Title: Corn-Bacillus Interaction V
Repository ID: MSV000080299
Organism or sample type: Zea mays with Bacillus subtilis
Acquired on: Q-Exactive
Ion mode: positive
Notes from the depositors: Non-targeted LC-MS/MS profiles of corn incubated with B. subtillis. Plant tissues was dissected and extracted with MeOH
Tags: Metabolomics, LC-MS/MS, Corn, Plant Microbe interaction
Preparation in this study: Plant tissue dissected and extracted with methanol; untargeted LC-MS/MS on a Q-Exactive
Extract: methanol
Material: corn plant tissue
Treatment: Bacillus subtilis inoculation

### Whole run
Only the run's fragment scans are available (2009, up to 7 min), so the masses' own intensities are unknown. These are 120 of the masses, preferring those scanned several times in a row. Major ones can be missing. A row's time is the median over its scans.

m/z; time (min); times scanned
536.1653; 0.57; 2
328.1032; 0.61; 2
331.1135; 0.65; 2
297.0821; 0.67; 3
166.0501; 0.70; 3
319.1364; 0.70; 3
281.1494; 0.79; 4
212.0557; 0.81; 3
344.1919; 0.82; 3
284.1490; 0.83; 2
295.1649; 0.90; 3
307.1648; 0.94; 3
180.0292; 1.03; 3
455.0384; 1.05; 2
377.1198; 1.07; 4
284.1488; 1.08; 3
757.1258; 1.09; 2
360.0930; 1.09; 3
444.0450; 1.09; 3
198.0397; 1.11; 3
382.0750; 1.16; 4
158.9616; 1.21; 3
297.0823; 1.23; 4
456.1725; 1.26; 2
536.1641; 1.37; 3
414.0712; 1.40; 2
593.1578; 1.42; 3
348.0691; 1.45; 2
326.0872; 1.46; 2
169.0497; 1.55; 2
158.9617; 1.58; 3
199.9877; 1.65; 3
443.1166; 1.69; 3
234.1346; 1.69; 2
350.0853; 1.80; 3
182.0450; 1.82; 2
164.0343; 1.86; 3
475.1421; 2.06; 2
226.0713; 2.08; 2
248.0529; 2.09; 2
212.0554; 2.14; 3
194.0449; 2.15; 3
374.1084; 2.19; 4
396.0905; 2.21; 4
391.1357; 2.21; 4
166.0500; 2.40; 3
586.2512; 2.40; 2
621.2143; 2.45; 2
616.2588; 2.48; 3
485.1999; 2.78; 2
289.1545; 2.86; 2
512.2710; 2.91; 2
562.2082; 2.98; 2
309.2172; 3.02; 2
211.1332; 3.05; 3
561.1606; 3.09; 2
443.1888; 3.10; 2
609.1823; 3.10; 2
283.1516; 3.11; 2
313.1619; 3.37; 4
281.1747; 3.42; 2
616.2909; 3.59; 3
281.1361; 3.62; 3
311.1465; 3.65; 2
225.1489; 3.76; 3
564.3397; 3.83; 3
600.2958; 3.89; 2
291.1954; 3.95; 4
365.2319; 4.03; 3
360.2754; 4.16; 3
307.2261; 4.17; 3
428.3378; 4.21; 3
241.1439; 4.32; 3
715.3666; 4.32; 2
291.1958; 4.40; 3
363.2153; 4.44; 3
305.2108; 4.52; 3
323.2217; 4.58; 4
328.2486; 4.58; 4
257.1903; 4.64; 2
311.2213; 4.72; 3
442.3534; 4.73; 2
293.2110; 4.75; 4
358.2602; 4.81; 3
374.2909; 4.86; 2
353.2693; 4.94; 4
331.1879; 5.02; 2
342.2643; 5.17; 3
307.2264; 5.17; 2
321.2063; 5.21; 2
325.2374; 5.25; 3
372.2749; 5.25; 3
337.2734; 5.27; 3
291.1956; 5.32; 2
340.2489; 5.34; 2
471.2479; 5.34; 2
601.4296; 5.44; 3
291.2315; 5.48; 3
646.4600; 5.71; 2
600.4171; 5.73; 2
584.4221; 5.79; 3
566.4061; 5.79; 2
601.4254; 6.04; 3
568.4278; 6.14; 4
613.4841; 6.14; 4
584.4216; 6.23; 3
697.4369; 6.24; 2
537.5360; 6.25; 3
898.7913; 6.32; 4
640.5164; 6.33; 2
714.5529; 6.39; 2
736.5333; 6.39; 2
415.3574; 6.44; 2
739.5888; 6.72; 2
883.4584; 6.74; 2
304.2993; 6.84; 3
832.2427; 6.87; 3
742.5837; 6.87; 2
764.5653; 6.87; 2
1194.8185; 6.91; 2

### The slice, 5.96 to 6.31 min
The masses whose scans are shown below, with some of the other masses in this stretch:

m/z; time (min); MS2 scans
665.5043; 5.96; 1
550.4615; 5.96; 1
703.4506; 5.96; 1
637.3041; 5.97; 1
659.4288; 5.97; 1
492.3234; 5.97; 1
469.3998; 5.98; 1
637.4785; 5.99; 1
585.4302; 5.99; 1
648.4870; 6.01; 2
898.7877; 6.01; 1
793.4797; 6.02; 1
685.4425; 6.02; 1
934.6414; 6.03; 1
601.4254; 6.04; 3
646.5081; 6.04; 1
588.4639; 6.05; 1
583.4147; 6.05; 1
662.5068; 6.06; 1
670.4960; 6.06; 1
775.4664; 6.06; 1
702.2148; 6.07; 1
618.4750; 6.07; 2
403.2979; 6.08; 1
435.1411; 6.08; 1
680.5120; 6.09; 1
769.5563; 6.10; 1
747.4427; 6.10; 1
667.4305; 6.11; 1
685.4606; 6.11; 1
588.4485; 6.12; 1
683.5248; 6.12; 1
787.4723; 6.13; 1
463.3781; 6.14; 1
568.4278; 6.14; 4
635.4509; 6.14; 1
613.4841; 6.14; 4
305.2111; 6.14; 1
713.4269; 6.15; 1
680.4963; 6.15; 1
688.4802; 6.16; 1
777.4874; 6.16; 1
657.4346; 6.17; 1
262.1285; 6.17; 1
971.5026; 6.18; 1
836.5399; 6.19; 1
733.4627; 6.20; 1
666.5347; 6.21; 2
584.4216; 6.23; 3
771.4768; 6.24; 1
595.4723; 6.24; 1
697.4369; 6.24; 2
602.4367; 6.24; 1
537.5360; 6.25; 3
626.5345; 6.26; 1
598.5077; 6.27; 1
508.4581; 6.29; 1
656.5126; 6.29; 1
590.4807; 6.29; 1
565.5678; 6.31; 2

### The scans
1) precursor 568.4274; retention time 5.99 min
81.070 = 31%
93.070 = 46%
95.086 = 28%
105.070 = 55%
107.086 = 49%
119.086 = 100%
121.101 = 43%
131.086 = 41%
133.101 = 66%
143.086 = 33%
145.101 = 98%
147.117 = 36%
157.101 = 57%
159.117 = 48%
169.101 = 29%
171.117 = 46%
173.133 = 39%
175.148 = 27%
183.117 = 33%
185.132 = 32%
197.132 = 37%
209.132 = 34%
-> Fragments with one fitting formula: 157.101 C12H13+, 145.101 C11H13+, 133.101 C10H13+, 119.086 C9H11+, 105.070 C8H9+. Candidate ion formulas, none certain: C36H59NO2P+, score 0.09.

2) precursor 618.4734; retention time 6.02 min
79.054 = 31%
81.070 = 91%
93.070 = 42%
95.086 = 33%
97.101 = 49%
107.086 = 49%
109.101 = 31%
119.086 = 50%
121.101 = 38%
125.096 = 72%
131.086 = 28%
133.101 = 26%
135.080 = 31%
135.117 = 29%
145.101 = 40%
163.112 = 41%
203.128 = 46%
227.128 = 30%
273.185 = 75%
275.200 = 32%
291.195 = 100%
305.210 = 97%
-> Candidate ion formulas, none certain: C37H64NO6+, score 0.70. Top candidate: [M+NH4]+ of C37H60O6. If C37H64NO6+: assigned product ions: 305.210 C19H29O3+, 291.195 C18H27O3+.

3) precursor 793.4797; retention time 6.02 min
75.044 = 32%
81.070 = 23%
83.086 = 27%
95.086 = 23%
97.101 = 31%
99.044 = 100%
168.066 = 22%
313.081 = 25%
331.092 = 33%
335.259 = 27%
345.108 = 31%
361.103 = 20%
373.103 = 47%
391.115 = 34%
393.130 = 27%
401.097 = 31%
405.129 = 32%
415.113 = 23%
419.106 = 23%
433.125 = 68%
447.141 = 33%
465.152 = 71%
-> Fragments with one fitting formula: 97.101 C7H13+, 95.086 C7H11+, 83.086 C6H11+, 81.070 C6H9+, 75.044 C3H7O2+.

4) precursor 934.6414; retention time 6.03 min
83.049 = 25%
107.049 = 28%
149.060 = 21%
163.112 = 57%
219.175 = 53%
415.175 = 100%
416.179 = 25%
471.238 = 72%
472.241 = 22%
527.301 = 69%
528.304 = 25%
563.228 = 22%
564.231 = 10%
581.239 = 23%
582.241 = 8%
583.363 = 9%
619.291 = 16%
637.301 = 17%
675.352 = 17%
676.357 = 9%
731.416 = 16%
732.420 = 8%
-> Assigned ions: 527.301 C31H43O7+, 471.238 C27H35O7+, 415.175 C23H27O7+, 219.175 C15H23O+, 163.112 C11H15O+, 107.049 C7H7O+. Likely CC(C)(C)c1cc(CCC(=O)OCC(CO)(COC(=O)CCc2cc(C(C)(C)C)c(O)c(C(C)(C)C)c2)COC(=O)CCc2cc(C(C)(C)C)c(O)c(C(C)(C)C)c2)cc(C(C)(C)C)c1O (C56H84O10, [M+NH4]+).
Possible structures for C56H84O10 [M+NH4]+ (probability): CC(C)(C)c1cc(CCC(=O)OCC(CO)(COC(=O)CCc2cc(C(C)(C)C)c(O)c(C(C)(C)C)c2)COC(=O)CCc2cc(C(C)(C)C)c(O)c(C(C)(C)C)c2)cc(C(C)(C)C)c1O 0.75; not listed 0.25

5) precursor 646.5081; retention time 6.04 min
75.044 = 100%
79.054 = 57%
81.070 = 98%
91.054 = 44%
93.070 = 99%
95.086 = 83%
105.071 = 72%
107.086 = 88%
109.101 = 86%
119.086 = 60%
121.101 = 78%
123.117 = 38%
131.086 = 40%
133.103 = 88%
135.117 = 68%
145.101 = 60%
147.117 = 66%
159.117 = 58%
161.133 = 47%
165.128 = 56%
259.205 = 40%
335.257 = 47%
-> Fragments with one fitting formula: 109.101 C8H13+, 107.086 C8H11+, 93.070 C7H9+, 81.070 C6H9+, 75.044 C3H7O2+.

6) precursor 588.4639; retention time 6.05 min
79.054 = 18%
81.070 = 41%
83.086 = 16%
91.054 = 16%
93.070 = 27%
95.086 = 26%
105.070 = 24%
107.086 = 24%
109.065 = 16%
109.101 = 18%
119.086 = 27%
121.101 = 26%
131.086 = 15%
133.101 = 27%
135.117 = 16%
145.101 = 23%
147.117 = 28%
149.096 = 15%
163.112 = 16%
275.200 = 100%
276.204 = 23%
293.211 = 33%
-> Fragments: 293.211 C18H29O3+, 275.200 C18H27O2+, 147.117 C11H15+, 81.070 C6H9+. Best ion formula, uncertain: C36H62NO5+.

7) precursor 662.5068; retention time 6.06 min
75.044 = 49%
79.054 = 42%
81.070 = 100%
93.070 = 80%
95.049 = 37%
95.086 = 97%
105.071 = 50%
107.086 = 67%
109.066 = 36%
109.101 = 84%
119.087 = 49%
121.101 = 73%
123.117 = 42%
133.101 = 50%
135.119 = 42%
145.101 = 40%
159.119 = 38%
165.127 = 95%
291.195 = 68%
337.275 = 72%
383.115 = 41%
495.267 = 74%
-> Fragments with one fitting formula: 109.101 C8H13+, 107.086 C8H11+, 95.086 C7H11+, 93.070 C7H9+, 81.070 C6H9+.

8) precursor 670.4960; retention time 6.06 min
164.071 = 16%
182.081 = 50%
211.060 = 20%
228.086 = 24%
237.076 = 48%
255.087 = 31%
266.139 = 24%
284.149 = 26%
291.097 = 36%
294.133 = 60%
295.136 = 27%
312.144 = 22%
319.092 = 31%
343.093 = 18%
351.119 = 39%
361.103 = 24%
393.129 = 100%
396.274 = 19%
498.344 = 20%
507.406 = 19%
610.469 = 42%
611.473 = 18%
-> Not annotated.

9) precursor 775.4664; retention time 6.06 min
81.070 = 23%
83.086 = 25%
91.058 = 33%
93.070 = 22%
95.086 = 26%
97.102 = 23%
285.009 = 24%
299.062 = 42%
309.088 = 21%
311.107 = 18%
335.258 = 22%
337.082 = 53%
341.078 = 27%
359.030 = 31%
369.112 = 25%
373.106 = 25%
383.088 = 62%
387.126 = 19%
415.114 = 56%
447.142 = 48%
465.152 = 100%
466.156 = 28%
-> Fragments with one fitting formula: 95.086 C7H11+, 93.070 C7H9+, 83.086 C6H11+, 81.070 C6H9+.

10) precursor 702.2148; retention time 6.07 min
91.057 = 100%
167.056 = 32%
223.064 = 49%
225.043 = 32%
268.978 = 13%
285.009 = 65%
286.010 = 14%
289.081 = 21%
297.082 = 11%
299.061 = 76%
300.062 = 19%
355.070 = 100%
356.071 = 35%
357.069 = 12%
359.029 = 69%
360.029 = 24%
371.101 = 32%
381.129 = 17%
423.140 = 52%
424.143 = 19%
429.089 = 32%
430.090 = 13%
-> Reads as siloxane background ion.

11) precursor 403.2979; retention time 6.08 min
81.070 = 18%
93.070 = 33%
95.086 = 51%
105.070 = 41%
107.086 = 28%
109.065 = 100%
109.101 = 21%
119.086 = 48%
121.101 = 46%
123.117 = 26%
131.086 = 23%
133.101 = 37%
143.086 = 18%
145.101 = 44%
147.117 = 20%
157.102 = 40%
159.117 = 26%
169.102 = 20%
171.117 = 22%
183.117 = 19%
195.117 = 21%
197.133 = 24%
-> Fragments with one fitting formula: 157.102 C12H13+, 145.101 C11H13+, 119.086 C9H11+, 105.070 C8H9+, 95.086 C7H11+. Candidate ion formulas, none certain: C29H39O+, score 0.28; C22H44O4P+, score 0.19; C24H39N2O3+, score 0.16.

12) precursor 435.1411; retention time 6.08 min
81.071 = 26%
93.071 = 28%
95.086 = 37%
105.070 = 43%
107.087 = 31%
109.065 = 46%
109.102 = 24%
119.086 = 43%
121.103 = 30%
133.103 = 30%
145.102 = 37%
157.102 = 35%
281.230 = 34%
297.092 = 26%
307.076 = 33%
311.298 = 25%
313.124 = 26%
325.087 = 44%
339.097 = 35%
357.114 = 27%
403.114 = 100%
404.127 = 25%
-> Mass differences fit CH4O to 403.114. Fragments with one fitting formula: 145.102 C11H13+, 119.086 C9H11+, 109.065 C7H9O+, 105.070 C8H9+, 95.086 C7H11+.

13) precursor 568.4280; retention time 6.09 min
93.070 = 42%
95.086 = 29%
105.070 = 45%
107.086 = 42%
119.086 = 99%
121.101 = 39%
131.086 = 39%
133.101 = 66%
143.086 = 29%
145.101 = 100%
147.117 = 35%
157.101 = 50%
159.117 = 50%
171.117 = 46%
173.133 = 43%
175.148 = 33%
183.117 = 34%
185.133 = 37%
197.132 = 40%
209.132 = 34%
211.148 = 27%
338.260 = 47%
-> Fragments with one fitting formula: 159.117 C12H15+, 157.101 C12H13+, 145.101 C11H13+, 133.101 C10H13+, 119.086 C9H11+. Candidate ion formulas, none certain: C36H59NO2P+, score 0.11.

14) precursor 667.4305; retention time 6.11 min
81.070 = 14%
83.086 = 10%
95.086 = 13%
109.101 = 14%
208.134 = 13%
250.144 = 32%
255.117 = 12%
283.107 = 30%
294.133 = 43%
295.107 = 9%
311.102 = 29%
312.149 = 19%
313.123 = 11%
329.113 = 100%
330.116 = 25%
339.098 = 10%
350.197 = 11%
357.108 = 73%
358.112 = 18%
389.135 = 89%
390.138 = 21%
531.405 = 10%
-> Fragments with one fitting formula: 109.101 C8H13+, 95.086 C7H11+, 83.086 C6H11+, 81.070 C6H9+.

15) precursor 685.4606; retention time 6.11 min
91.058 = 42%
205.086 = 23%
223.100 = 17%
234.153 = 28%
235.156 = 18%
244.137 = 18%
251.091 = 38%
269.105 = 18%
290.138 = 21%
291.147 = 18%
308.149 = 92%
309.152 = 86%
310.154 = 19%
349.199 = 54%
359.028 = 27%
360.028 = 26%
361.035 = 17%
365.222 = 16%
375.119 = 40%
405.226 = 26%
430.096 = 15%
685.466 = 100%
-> Best ion formula, uncertain: C39H66NaO8+. This ion alone may not settle the call.

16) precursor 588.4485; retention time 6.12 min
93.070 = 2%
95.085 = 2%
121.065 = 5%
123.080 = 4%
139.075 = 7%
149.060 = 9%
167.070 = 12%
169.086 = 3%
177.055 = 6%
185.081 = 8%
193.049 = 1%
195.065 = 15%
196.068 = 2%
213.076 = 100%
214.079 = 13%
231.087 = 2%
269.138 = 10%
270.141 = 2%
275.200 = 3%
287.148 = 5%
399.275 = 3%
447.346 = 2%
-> Fragment formulas: 269.138 C14H21O5+, 213.076 C10H13O5+, 195.065 C10H11O4+, 185.081 C9H13O4+, 167.070 C9H11O3+, 149.060 C9H9O2+. Ion C32H62NO8+, likely [M+NH4]+ of C32H58O8; structure open.
Possible structures for C32H58O8 [M+NH4]+ (probability): tris(2-ethylhexyl) 2-acetyloxypropane-1,2,3-tricarboxylate, CCCCC(CC)COC(=O)CC(CC(=O)OCC(CC)CCCC)(OC(C)=O)C(=O)OCC(CC)CCCC 0.27; not listed 0.73

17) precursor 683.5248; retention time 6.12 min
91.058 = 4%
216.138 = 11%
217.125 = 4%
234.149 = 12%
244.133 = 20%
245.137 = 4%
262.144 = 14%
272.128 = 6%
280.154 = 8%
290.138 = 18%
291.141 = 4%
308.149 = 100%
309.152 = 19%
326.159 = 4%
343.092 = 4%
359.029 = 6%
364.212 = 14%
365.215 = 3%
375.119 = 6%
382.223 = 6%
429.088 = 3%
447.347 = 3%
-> Assigned ions: 364.212 C20H30NO5+, 308.149 C16H22NO5+, 290.138 C16H20NO4+, 262.144 C15H20NO3+, 244.133 C15H18NO2+, 234.149 C14H20NO2+. Best ion formula, uncertain: C38H71N2O8+.

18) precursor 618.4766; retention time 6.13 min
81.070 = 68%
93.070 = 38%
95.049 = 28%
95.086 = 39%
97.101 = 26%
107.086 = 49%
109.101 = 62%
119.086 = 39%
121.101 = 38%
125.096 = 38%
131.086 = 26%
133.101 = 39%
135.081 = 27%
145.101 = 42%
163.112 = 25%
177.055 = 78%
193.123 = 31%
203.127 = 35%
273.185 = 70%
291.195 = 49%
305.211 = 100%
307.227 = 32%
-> Fragments with one fitting formula: 145.101 C11H13+, 109.101 C8H13+, 107.086 C8H11+, 95.086 C7H11+, 81.070 C6H9+. Candidate ion formulas, none certain: C34H68NO6S+, score 0.30.

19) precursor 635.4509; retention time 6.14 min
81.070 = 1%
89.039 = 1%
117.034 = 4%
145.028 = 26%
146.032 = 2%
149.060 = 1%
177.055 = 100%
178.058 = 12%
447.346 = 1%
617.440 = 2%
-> Tentatively COc1cc(C=CC(=O)OCCCCCCCCCCCCCCCCCCCCCCCC(=O)OCC(O)CO)ccc1O or a related isomer (C37H62O8, [M+H]+). Class: Cinnamic acids and derivatives.
Possible structures for C37H62O8 [M+H]+ (probability): COc1cc(C=CC(=O)OCCCCCCCCCCCCCCCCCCCCCCCC(=O)OCC(O)CO)ccc1O 0.24; COc1cc(C=CC(=O)OCC(O)COC(=O)CCCCCCCCCCCCCCCCCCCCCCCO)ccc1O (in silico) 0.03; not listed 0.73

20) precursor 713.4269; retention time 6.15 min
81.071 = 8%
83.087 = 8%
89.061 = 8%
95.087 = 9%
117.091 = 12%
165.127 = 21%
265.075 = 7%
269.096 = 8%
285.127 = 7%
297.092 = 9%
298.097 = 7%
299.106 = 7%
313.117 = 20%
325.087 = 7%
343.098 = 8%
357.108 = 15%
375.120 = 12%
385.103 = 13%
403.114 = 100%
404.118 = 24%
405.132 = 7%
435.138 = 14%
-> Fragments with one fitting formula: 89.061 C4H9O2+, 83.087 C6H11+, 81.071 C6H9+.

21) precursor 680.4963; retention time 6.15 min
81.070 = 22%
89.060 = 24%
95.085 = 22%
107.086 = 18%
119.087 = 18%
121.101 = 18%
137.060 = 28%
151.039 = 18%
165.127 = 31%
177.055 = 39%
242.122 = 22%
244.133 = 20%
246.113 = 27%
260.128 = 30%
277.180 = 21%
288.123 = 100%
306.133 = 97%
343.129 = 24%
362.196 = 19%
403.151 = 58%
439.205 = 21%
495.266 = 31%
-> Fragments with one fitting formula: 107.086 C8H11+, 95.085 C7H11+, 89.060 C4H9O2+, 81.070 C6H9+. Possible markers: 89.060 (polyethylene glycol unit).

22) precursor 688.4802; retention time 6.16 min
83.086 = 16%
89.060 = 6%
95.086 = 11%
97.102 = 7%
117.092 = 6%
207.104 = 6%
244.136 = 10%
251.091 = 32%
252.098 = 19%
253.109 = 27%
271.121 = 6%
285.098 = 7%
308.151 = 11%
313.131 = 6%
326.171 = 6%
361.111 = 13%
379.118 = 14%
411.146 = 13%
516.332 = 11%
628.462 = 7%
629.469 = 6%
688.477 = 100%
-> Mass differences fit C2H4O2 to 628.462. Best ion formula, uncertain: C38H67NNaO8+. This scan alone may not settle the call.

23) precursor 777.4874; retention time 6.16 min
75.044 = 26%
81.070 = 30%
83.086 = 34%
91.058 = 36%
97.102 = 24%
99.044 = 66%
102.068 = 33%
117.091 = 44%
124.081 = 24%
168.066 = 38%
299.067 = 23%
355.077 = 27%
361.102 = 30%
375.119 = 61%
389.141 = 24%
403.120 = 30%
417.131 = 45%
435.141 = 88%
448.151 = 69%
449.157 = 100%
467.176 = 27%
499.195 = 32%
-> Fragments with one fitting formula: 168.066 C8H10NO3+, 97.102 C7H13+, 83.086 C6H11+, 81.070 C6H9+, 75.044 C3H7O2+.

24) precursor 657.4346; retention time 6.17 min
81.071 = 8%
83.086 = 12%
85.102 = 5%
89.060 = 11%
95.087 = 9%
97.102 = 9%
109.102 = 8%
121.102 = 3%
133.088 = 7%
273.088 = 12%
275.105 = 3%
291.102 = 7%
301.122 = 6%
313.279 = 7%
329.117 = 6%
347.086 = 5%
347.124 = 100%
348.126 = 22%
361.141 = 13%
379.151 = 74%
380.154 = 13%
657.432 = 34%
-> Comes out with scan 19, and the two masses fit one molecule, C37H62O8, as [M+H]+ there and [M+Na]+ here. The ion is then C37H62NaO8+.

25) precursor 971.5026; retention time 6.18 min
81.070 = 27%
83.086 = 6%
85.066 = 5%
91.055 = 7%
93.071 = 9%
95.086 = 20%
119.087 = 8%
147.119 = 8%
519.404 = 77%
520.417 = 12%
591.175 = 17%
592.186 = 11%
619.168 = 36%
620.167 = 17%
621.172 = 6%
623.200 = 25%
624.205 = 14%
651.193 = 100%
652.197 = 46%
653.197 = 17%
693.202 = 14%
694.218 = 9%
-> Fragments with one fitting formula: 95.086 C7H11+, 93.071 C7H9+, 91.055 C7H7+, 83.086 C6H11+, 81.070 C6H9+.

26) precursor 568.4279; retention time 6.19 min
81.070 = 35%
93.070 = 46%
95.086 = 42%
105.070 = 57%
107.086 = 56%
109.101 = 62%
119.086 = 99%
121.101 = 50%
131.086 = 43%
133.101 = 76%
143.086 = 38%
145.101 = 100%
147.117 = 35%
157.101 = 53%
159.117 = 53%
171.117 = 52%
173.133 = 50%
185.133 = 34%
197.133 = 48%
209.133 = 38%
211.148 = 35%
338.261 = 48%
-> Fragments with one fitting formula: 145.101 C11H13+, 133.101 C10H13+, 119.086 C9H11+, 109.101 C8H13+, 105.070 C8H9+. Candidate ion formulas, none certain: C36H59NO2P+, score 0.10.

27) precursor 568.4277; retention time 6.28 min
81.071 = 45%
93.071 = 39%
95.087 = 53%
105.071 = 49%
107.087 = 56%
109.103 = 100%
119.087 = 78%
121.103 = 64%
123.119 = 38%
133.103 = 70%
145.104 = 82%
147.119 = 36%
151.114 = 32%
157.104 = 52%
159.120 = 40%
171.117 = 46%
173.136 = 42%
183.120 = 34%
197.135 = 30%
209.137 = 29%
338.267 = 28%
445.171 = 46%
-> Fragments with one fitting formula: 171.117 C13H15+.

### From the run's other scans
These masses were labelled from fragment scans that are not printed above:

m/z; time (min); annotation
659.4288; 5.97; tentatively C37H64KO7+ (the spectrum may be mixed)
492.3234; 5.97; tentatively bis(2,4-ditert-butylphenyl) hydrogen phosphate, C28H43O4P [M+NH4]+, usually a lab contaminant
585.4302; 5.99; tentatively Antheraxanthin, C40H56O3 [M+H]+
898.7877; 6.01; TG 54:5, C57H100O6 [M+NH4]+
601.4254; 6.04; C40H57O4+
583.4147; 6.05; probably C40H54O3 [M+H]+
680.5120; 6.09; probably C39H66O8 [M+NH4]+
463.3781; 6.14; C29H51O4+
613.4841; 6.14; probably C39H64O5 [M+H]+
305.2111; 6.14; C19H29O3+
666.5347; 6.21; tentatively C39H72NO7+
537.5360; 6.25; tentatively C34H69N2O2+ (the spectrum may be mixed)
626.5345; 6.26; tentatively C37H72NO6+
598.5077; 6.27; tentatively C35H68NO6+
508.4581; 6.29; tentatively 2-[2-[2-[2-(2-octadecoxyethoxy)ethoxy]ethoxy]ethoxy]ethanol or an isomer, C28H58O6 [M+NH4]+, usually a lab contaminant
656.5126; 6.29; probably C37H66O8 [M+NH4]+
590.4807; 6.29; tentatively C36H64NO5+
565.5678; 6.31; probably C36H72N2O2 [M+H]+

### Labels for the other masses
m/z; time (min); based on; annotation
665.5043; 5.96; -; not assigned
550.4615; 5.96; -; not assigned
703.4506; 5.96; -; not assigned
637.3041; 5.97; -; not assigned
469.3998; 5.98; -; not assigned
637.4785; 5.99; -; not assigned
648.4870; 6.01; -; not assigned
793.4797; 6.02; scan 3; not assigned
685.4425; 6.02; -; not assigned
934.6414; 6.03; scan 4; likely CC(C)(C)c1cc(CCC(=O)OCC(CO)(COC(=O)CCc2cc(C(C)(C)C)c(O)c(C(C)(C)C)c2)COC(=O)CCc2cc(C(C)(C)C)c(O)c(C(C)(C)C)c2)cc(C(C)(C)C)c1O, C56H84O10 [M+NH4]+, usually a lab contaminant
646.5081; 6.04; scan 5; not assigned
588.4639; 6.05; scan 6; tentatively C36H62NO5+
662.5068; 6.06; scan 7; not assigned
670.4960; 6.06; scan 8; not assigned
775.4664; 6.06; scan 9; not assigned
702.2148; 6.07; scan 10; probably a siloxane background ion
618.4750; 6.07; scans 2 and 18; not assigned
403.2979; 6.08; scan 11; not assigned
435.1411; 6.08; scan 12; not assigned
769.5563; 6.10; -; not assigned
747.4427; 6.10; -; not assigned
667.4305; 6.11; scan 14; not assigned
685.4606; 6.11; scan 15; tentatively C39H66NaO8+
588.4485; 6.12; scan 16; probably C32H58O8 [M+NH4]+
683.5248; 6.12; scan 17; tentatively C38H71N2O8+
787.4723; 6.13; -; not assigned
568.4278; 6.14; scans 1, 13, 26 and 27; not assigned
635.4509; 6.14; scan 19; tentatively COc1cc(C=CC(=O)OCCCCCCCCCCCCCCCCCCCCCCCC(=O)OCC(O)CO)ccc1O or an isomer, C37H62O8 [M+H]+
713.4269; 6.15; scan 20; not assigned
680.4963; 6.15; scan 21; not assigned
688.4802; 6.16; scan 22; tentatively C38H67NNaO8+
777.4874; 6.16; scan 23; not assigned
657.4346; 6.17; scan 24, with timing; probably [M+Na]+ of the molecule that gives 635.4509 (C37H62O8)
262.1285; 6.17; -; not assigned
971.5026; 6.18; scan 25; not assigned
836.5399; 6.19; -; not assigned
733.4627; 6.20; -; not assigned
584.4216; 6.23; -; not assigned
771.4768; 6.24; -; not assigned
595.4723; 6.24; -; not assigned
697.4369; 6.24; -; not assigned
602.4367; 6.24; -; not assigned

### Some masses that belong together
- At 6.14 min, 2 masses probably come from one molecule, tentatively COc1cc(C=CC(=O)OCCCCCCCCCCCCCCCCCCCCCCCC(=O)OCC(O)CO)ccc1O or an isomer (C37H62O8): 635.4509 [M+H]+ and 657.4346 [M+Na]+.